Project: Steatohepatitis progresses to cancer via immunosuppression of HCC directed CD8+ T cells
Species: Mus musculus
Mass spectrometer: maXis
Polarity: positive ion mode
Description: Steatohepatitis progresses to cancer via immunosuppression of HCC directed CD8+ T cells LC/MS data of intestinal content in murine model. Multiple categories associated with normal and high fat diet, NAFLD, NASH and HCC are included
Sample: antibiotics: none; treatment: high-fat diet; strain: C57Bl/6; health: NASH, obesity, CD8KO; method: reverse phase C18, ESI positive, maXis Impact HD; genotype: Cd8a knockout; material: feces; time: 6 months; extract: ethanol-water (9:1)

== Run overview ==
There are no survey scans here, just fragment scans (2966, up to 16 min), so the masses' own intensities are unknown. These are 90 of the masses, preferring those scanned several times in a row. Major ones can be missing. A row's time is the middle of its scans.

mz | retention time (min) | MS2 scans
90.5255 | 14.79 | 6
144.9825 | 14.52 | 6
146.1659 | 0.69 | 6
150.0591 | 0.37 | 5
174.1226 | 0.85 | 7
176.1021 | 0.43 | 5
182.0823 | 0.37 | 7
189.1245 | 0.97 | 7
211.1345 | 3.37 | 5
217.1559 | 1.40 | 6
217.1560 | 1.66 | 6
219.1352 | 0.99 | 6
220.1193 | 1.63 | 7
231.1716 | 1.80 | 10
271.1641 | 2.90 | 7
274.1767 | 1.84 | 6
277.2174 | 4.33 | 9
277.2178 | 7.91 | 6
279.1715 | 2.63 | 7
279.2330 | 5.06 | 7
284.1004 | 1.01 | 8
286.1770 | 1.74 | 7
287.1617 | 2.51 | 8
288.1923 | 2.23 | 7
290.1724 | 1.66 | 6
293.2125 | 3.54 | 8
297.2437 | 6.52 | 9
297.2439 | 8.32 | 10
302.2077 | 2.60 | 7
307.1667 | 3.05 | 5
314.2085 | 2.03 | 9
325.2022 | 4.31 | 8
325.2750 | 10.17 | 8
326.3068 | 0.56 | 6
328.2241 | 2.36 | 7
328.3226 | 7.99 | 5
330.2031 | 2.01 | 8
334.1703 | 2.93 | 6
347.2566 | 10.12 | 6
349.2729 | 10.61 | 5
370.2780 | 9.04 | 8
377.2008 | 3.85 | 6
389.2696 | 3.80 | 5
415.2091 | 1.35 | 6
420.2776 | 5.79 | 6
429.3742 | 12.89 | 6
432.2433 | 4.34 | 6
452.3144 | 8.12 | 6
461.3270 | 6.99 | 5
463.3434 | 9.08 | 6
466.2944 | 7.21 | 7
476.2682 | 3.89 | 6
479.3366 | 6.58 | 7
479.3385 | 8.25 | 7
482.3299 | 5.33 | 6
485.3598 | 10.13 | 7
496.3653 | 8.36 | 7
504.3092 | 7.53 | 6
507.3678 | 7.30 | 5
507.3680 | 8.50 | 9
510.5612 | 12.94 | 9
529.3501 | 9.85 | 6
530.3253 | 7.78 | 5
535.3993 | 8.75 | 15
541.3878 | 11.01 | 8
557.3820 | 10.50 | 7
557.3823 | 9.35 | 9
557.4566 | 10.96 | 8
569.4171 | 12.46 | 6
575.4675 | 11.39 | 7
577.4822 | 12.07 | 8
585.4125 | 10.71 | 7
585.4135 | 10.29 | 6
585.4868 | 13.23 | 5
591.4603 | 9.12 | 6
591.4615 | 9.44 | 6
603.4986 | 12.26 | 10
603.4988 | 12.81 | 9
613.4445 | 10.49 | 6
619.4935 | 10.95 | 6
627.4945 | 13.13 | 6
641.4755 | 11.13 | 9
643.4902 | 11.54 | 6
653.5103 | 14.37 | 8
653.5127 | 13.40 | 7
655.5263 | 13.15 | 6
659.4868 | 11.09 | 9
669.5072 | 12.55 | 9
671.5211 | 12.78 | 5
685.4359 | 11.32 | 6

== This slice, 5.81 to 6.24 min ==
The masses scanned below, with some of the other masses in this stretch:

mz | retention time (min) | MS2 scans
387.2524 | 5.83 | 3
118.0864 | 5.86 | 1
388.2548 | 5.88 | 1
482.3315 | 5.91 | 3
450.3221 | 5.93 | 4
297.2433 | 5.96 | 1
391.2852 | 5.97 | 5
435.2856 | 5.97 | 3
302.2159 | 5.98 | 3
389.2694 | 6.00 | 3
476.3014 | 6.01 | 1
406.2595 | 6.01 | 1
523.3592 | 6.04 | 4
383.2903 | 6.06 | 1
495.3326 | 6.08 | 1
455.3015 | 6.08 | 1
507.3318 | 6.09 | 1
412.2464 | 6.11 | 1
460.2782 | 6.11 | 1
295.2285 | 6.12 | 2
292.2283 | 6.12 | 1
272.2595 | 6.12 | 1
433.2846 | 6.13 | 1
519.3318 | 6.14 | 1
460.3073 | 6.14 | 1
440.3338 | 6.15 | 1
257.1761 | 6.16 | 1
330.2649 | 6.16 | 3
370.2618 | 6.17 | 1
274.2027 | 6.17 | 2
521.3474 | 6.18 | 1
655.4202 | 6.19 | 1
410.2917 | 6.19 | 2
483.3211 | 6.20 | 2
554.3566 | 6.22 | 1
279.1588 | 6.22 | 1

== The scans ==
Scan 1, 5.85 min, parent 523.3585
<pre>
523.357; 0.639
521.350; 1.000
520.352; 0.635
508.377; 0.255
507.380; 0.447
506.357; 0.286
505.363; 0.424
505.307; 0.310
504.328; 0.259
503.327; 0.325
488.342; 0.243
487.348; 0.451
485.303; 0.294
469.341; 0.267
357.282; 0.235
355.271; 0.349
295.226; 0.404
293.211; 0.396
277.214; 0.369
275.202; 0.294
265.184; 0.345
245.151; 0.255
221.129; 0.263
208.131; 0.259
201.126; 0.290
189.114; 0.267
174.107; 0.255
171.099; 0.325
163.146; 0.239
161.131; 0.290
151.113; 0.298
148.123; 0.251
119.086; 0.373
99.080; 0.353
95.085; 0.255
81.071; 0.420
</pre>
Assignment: Ion formula C29H51N2O4S+; adduct and structure open. Another ion of the same compound would help confirm this.
Fragment ions: 523.357 = C29H51N2O4S+ (precursor) | 487.348 = C29H47N2O4+ | 295.226 = C18H31O3+ | 293.211 = C18H29O3+ | 265.184 = C13H29O3S+ | 201.126 = C14H17O+ | 189.114 = C9H17O4+ | 163.146 = C7H19N2O2+ | 161.131 = C12H17+ | 151.113 = C10H15O+ | 119.086 = C9H11+ | 99.080 = C6H11O+ | 95.085 = C7H11+ | 81.071 = C6H9+

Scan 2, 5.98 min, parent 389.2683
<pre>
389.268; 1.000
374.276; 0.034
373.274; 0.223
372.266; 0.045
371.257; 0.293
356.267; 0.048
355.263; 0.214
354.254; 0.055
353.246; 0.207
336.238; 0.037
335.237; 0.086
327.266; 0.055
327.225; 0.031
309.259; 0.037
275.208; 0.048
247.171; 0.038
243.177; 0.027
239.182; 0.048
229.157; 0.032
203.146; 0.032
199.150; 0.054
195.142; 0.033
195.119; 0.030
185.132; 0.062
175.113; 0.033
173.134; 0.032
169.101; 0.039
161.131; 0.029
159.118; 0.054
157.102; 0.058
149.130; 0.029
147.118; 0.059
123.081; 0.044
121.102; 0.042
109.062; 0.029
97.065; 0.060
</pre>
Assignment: Ion formula C24H37O4+; adduct and structure open. Class: Steroids and steroid derivatives.
Fragment ions: 389.268 = C24H37O4+ (precursor) | 371.257 = C24H35O3+ | 353.246 = C24H33O2+ | 335.237 = C24H31O+ | 327.266 = C23H35O+ | 309.259 = C23H33+ | 247.171 = C16H23O2+ | 229.157 = C16H21O+ | 185.132 = C14H17+ | 175.113 = C12H15O+ | 173.134 = C13H17+ | 169.101 = C13H13+ | 161.131 = C12H17+ | 159.118 = C12H15+ | 157.102 = C12H13+ | 147.118 = C11H15+ | 123.081 = C8H11O+ | 121.102 = C9H13+ | 97.065 = C6H9O+

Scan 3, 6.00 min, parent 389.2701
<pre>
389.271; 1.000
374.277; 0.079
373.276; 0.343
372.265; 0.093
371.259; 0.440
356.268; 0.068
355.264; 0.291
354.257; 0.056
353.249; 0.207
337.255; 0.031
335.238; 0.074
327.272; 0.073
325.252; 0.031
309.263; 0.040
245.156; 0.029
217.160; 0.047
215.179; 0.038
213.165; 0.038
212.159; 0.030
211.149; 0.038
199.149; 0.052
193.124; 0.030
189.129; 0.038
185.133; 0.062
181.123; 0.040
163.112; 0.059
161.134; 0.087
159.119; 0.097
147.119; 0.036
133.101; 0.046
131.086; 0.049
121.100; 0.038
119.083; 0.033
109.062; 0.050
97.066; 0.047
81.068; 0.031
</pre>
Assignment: Ion formula C24H37O4+; adduct and structure open.

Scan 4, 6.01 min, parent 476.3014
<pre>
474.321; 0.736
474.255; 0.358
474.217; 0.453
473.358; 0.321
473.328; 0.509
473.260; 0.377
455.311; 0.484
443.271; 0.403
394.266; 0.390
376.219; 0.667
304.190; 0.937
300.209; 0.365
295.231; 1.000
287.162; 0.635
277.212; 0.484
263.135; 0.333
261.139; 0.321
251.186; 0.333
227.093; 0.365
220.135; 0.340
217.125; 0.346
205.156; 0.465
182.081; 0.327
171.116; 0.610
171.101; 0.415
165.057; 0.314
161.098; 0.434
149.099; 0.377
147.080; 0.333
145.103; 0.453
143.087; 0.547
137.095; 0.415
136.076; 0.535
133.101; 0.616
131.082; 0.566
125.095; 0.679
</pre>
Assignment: Best ion formula, uncertain: C27H42NO6+.

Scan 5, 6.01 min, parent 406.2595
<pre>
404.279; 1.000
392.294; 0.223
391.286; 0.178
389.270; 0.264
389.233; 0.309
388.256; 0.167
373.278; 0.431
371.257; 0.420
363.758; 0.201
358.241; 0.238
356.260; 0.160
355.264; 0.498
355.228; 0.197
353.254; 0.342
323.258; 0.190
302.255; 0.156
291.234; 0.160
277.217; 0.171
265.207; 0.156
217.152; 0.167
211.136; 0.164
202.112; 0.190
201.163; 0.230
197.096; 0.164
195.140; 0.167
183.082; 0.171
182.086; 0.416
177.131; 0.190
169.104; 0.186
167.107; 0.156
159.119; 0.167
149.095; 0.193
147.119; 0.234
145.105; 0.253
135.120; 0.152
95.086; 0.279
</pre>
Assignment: Losses from the precursor: NH3 to 389.233, C5H7NO3 to 277.217. No formula scored well. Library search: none.

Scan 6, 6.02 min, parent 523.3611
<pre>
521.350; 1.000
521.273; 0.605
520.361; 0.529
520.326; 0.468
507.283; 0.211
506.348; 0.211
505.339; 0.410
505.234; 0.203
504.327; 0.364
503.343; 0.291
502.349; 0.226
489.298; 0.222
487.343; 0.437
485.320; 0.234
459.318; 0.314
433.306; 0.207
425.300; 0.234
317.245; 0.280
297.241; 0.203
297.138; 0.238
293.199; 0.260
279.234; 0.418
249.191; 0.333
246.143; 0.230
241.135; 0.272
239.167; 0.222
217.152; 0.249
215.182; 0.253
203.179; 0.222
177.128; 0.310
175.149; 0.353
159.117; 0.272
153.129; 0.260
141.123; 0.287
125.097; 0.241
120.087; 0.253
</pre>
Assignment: Losses from the precursor: 2 H2O to 487.343. Fragments with one fitting formula: 153.129 C10H17O+. No formula scored well. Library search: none.

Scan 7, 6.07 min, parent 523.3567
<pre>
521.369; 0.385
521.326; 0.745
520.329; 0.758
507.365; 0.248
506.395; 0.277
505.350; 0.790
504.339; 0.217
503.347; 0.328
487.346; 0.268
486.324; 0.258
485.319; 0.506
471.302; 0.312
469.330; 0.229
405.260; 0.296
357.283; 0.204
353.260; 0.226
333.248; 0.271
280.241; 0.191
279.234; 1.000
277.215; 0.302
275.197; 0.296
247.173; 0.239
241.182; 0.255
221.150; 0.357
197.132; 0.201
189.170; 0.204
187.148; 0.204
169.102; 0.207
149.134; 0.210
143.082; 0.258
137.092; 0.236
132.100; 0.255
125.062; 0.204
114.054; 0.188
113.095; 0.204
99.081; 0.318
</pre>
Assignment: Best ion formula, uncertain: C29H51N2O4S+. Another ion of the same compound would help confirm this.
Fragment ions: 505.350 = C29H49N2O3S+ | 471.302 = C28H43N2O2S+ | 357.283 = C21H41O2S+ | 353.260 = C20H37N2OS+ | 279.234 = C18H31O2+ | 275.197 = C13H27N2O4+ | 247.173 = C13H27O2S+ | 221.150 = C9H21N2O4+ | 197.132 = C15H17+ | 187.148 = C14H19+ | 169.102 = C13H13+ | 149.134 = C11H17+ | 143.082 = C6H11N2O2+ | 137.092 = C4H13N2O3+ | 114.054 = C5H8NO2+ | 113.095 = C7H13O+ | 99.081 = C6H11O+

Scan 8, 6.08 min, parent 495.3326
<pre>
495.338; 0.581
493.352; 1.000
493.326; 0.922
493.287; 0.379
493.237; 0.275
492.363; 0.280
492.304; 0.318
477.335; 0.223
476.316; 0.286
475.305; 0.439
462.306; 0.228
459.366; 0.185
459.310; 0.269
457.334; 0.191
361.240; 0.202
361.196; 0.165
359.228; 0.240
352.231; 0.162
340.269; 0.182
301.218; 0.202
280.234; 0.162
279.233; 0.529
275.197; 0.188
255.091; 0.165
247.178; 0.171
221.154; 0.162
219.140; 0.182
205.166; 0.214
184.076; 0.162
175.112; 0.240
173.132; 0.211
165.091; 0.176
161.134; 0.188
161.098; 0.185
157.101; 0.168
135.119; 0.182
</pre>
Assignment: Losses from the precursor: 2 H2O to 459.310. No formula scored well. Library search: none.

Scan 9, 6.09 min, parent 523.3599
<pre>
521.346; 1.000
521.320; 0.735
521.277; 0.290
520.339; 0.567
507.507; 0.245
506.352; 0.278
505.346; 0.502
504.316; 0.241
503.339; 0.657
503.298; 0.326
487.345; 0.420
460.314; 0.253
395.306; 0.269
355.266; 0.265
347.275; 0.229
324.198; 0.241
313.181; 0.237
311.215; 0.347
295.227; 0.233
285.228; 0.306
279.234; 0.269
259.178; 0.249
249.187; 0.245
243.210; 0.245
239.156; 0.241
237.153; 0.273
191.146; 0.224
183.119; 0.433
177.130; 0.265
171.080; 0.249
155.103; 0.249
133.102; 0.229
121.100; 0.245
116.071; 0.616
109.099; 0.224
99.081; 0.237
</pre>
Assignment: Losses from the precursor: H2O to 505.346. Fragments with one fitting formula: 116.071 C5H10NO2+. No formula scored well. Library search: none.

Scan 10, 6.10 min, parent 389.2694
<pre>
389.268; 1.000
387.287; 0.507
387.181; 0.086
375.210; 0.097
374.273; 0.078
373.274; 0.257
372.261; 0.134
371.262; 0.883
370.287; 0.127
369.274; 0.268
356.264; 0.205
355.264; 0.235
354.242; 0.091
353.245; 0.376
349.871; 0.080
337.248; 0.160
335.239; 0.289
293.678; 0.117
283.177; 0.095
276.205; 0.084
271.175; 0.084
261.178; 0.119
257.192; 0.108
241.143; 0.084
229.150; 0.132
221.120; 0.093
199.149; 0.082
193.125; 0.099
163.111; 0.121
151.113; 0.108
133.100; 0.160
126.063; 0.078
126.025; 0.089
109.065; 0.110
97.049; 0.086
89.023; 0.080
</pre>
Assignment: Best ion formula, uncertain: C24H37O4+.

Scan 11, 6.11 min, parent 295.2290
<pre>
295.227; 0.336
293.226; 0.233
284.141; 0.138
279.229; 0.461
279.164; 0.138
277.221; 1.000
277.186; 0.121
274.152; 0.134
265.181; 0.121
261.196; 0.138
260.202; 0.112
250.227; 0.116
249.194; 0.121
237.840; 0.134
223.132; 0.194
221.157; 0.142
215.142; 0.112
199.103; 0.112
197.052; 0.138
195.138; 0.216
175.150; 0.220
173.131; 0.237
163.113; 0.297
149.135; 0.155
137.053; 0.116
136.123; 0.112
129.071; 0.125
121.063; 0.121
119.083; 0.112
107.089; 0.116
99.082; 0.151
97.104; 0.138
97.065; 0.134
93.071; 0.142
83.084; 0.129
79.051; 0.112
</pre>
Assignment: Best ion formula, uncertain: C18H31O3+. This scan alone may not settle the call.

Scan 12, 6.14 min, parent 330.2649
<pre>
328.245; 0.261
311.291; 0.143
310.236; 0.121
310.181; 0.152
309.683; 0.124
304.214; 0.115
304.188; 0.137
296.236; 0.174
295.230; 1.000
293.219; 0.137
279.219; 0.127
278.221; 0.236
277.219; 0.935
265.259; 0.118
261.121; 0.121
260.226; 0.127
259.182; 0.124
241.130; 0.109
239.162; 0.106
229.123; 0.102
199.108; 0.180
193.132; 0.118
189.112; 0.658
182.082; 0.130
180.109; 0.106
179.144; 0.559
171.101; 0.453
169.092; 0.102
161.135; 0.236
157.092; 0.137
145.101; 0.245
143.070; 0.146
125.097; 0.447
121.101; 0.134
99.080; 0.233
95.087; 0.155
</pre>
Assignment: Best ion formula, uncertain: C18H36NO4+.
Fragment ions: 295.230 = C18H31O3+ | 277.219 = C18H29O2+ | 189.112 = C9H17O4+ | 179.144 = C12H19O+ | 171.101 = C9H15O3+ | 145.101 = C11H13+ | 143.070 = C7H11O3+ | 125.097 = C8H13O+ | 121.101 = C9H13+ | 99.080 = C6H11O+ | 95.087 = C7H11+

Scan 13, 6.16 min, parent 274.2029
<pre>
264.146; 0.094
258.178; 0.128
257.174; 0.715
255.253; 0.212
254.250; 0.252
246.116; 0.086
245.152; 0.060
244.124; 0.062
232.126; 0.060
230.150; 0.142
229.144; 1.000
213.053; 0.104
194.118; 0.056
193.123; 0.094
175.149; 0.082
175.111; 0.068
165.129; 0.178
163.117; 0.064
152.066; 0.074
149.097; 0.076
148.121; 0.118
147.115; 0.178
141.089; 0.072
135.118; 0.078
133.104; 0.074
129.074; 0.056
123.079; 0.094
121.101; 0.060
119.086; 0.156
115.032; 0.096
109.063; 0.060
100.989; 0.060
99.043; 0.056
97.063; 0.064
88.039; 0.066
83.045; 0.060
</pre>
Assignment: C14H28NO4+; most likely C14H24O4 as [M+NH4]+. No structure assigned. This scan alone may not settle the call.
Fragment ions: 257.174 = C14H25O4+ | 229.144 = C12H21O4+ | 194.118 = C11H16NO2+ | 193.123 = C12H17O2+ | 175.149 = C13H19+ | 175.111 = C12H15O+ | 165.129 = C11H17O+ | 149.097 = C10H13O+ | 147.115 = C11H15+ | 141.089 = C8H13O2+ | 135.118 = C10H15+ | 123.079 = C8H11O+ | 121.101 = C9H13+ | 119.086 = C9H11+ | 99.043 = C5H7O2+ | 97.063 = C6H9O+
Structure candidates for C14H24O4 [M+NH4]+, most likely first: CCOC(=O)CCCCCCCC1CCC(=O)O1 (in silico): 17% | ethyl 5-heptyl-2-oxooxolane-3-carboxylate, CCCCCCCC1CC(C(=O)OCC)C(=O)O1: 6% | not listed: 77%

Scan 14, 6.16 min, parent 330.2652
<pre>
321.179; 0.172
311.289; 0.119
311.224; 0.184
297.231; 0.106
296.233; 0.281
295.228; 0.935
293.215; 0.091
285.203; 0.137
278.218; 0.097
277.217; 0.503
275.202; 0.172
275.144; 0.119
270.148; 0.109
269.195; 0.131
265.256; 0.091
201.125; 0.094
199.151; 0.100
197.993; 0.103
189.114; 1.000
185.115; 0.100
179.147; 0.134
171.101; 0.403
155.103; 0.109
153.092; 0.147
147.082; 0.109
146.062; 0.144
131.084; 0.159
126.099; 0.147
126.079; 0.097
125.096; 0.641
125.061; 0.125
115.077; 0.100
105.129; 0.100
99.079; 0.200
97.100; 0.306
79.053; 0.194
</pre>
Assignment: Best ion formula, uncertain: C18H36NO4+.
Fragment ions: 295.228 = C18H31O3+ | 285.203 = C16H29O4+ | 277.217 = C18H29O2+ | 189.114 = C9H17O4+ | 171.101 = C9H15O3+ | 153.092 = C9H13O2+ | 147.082 = C10H11O+ | 131.084 = C10H11+ | 125.096 = C8H13O+ | 125.061 = C7H9O2+ | 99.079 = C6H11O+ | 97.100 = C7H13+ | 79.053 = C6H7+

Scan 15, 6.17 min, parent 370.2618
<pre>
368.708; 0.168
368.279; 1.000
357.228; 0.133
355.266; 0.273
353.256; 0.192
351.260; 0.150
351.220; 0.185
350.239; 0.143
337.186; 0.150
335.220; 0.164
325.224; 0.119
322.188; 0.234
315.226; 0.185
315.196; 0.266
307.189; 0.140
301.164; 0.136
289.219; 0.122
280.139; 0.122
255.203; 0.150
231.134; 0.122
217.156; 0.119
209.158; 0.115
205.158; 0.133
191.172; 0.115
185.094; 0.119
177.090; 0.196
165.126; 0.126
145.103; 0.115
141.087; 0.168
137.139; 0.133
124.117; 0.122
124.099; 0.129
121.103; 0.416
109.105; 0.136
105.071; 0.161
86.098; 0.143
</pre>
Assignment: Best ion formula, uncertain: C20H36NO5+. This spectrum alone may not be enough to confirm it. Some main peaks are unassigned, so the spectrum may be mixed.

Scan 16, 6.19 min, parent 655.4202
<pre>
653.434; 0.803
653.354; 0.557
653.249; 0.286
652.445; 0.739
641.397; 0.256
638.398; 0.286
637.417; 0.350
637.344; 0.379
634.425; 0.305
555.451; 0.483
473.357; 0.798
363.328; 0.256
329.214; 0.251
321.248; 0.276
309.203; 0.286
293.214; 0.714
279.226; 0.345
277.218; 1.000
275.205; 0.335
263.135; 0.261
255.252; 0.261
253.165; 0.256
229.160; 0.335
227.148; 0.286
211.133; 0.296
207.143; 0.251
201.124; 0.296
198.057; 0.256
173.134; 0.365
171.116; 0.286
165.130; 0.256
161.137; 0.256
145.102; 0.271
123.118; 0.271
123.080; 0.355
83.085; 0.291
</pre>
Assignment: Losses from the precursor: NH3 to 638.398. Fragments with one fitting formula: 123.118 C9H15+, 83.085 C6H11+. No formula scored well. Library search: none.

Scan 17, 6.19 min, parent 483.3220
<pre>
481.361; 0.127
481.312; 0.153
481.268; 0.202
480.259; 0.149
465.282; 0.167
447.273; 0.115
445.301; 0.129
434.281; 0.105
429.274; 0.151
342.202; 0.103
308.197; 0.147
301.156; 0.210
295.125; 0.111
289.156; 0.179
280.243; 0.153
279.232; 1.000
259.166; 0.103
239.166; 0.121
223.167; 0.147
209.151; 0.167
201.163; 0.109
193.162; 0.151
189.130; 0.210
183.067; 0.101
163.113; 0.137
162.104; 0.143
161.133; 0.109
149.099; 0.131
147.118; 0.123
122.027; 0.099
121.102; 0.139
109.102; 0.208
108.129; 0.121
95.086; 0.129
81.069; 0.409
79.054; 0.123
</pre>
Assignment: Losses from the precursor: C8H13NO5 to 280.243. Fragments with one fitting formula: 121.102 C9H13+, 109.102 C8H13+. No formula scored well. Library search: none.

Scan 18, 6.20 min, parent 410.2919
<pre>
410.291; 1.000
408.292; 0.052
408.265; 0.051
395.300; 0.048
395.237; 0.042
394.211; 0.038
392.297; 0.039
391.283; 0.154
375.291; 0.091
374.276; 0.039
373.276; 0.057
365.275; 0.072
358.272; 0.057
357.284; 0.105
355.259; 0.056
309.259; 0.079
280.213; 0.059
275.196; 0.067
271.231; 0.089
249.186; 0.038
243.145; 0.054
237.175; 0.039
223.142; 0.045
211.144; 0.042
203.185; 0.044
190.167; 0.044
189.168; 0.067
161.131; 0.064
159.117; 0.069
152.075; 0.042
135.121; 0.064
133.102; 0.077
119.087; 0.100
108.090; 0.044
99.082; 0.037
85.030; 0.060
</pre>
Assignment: Best ion formula, uncertain: C23H40NO5+. This scan alone may not settle the call.

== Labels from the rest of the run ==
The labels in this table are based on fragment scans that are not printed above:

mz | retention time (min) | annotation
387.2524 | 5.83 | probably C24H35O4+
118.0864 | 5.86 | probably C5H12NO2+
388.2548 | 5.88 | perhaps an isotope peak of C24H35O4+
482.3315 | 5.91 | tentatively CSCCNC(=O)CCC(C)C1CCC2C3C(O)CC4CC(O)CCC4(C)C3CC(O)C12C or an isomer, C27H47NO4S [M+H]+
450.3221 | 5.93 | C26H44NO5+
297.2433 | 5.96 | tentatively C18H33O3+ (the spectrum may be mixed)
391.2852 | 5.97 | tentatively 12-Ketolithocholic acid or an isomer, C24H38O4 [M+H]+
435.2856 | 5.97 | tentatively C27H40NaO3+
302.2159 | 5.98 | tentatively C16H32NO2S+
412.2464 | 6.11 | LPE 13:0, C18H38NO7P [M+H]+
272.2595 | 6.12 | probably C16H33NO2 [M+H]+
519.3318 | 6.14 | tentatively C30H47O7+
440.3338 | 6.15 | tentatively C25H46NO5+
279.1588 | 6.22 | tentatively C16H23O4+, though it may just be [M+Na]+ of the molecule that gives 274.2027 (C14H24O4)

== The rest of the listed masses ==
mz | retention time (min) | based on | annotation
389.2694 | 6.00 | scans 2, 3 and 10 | C24H37O4+
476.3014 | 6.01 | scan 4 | tentatively C27H42NO6+
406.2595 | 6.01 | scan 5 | unknown
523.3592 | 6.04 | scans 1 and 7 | probably C29H51N2O4S+
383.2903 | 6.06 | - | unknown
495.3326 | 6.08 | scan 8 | unknown
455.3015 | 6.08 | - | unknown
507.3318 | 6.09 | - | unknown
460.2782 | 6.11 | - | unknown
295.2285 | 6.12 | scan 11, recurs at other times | tentatively C18H31O3+ (perhaps background, or a peak's tail)
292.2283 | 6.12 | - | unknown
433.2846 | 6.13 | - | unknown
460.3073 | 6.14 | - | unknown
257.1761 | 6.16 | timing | probably [M+H]+ of the molecule that gives 274.2027 (C14H24O4)
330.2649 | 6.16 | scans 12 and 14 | tentatively C18H36NO4+
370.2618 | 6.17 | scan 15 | tentatively C20H36NO5+ (the spectrum may be mixed)
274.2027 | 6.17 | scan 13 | probably C14H24O4 [M+NH4]+
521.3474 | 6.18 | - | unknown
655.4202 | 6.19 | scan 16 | unknown
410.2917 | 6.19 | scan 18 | tentatively C23H40NO5+
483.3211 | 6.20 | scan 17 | unknown
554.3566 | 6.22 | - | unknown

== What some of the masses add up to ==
- At 6.17 min, 2 masses probably come from one molecule, C14H24O4: 274.2027 [M+NH4]+ and 257.1761 [M+H]+.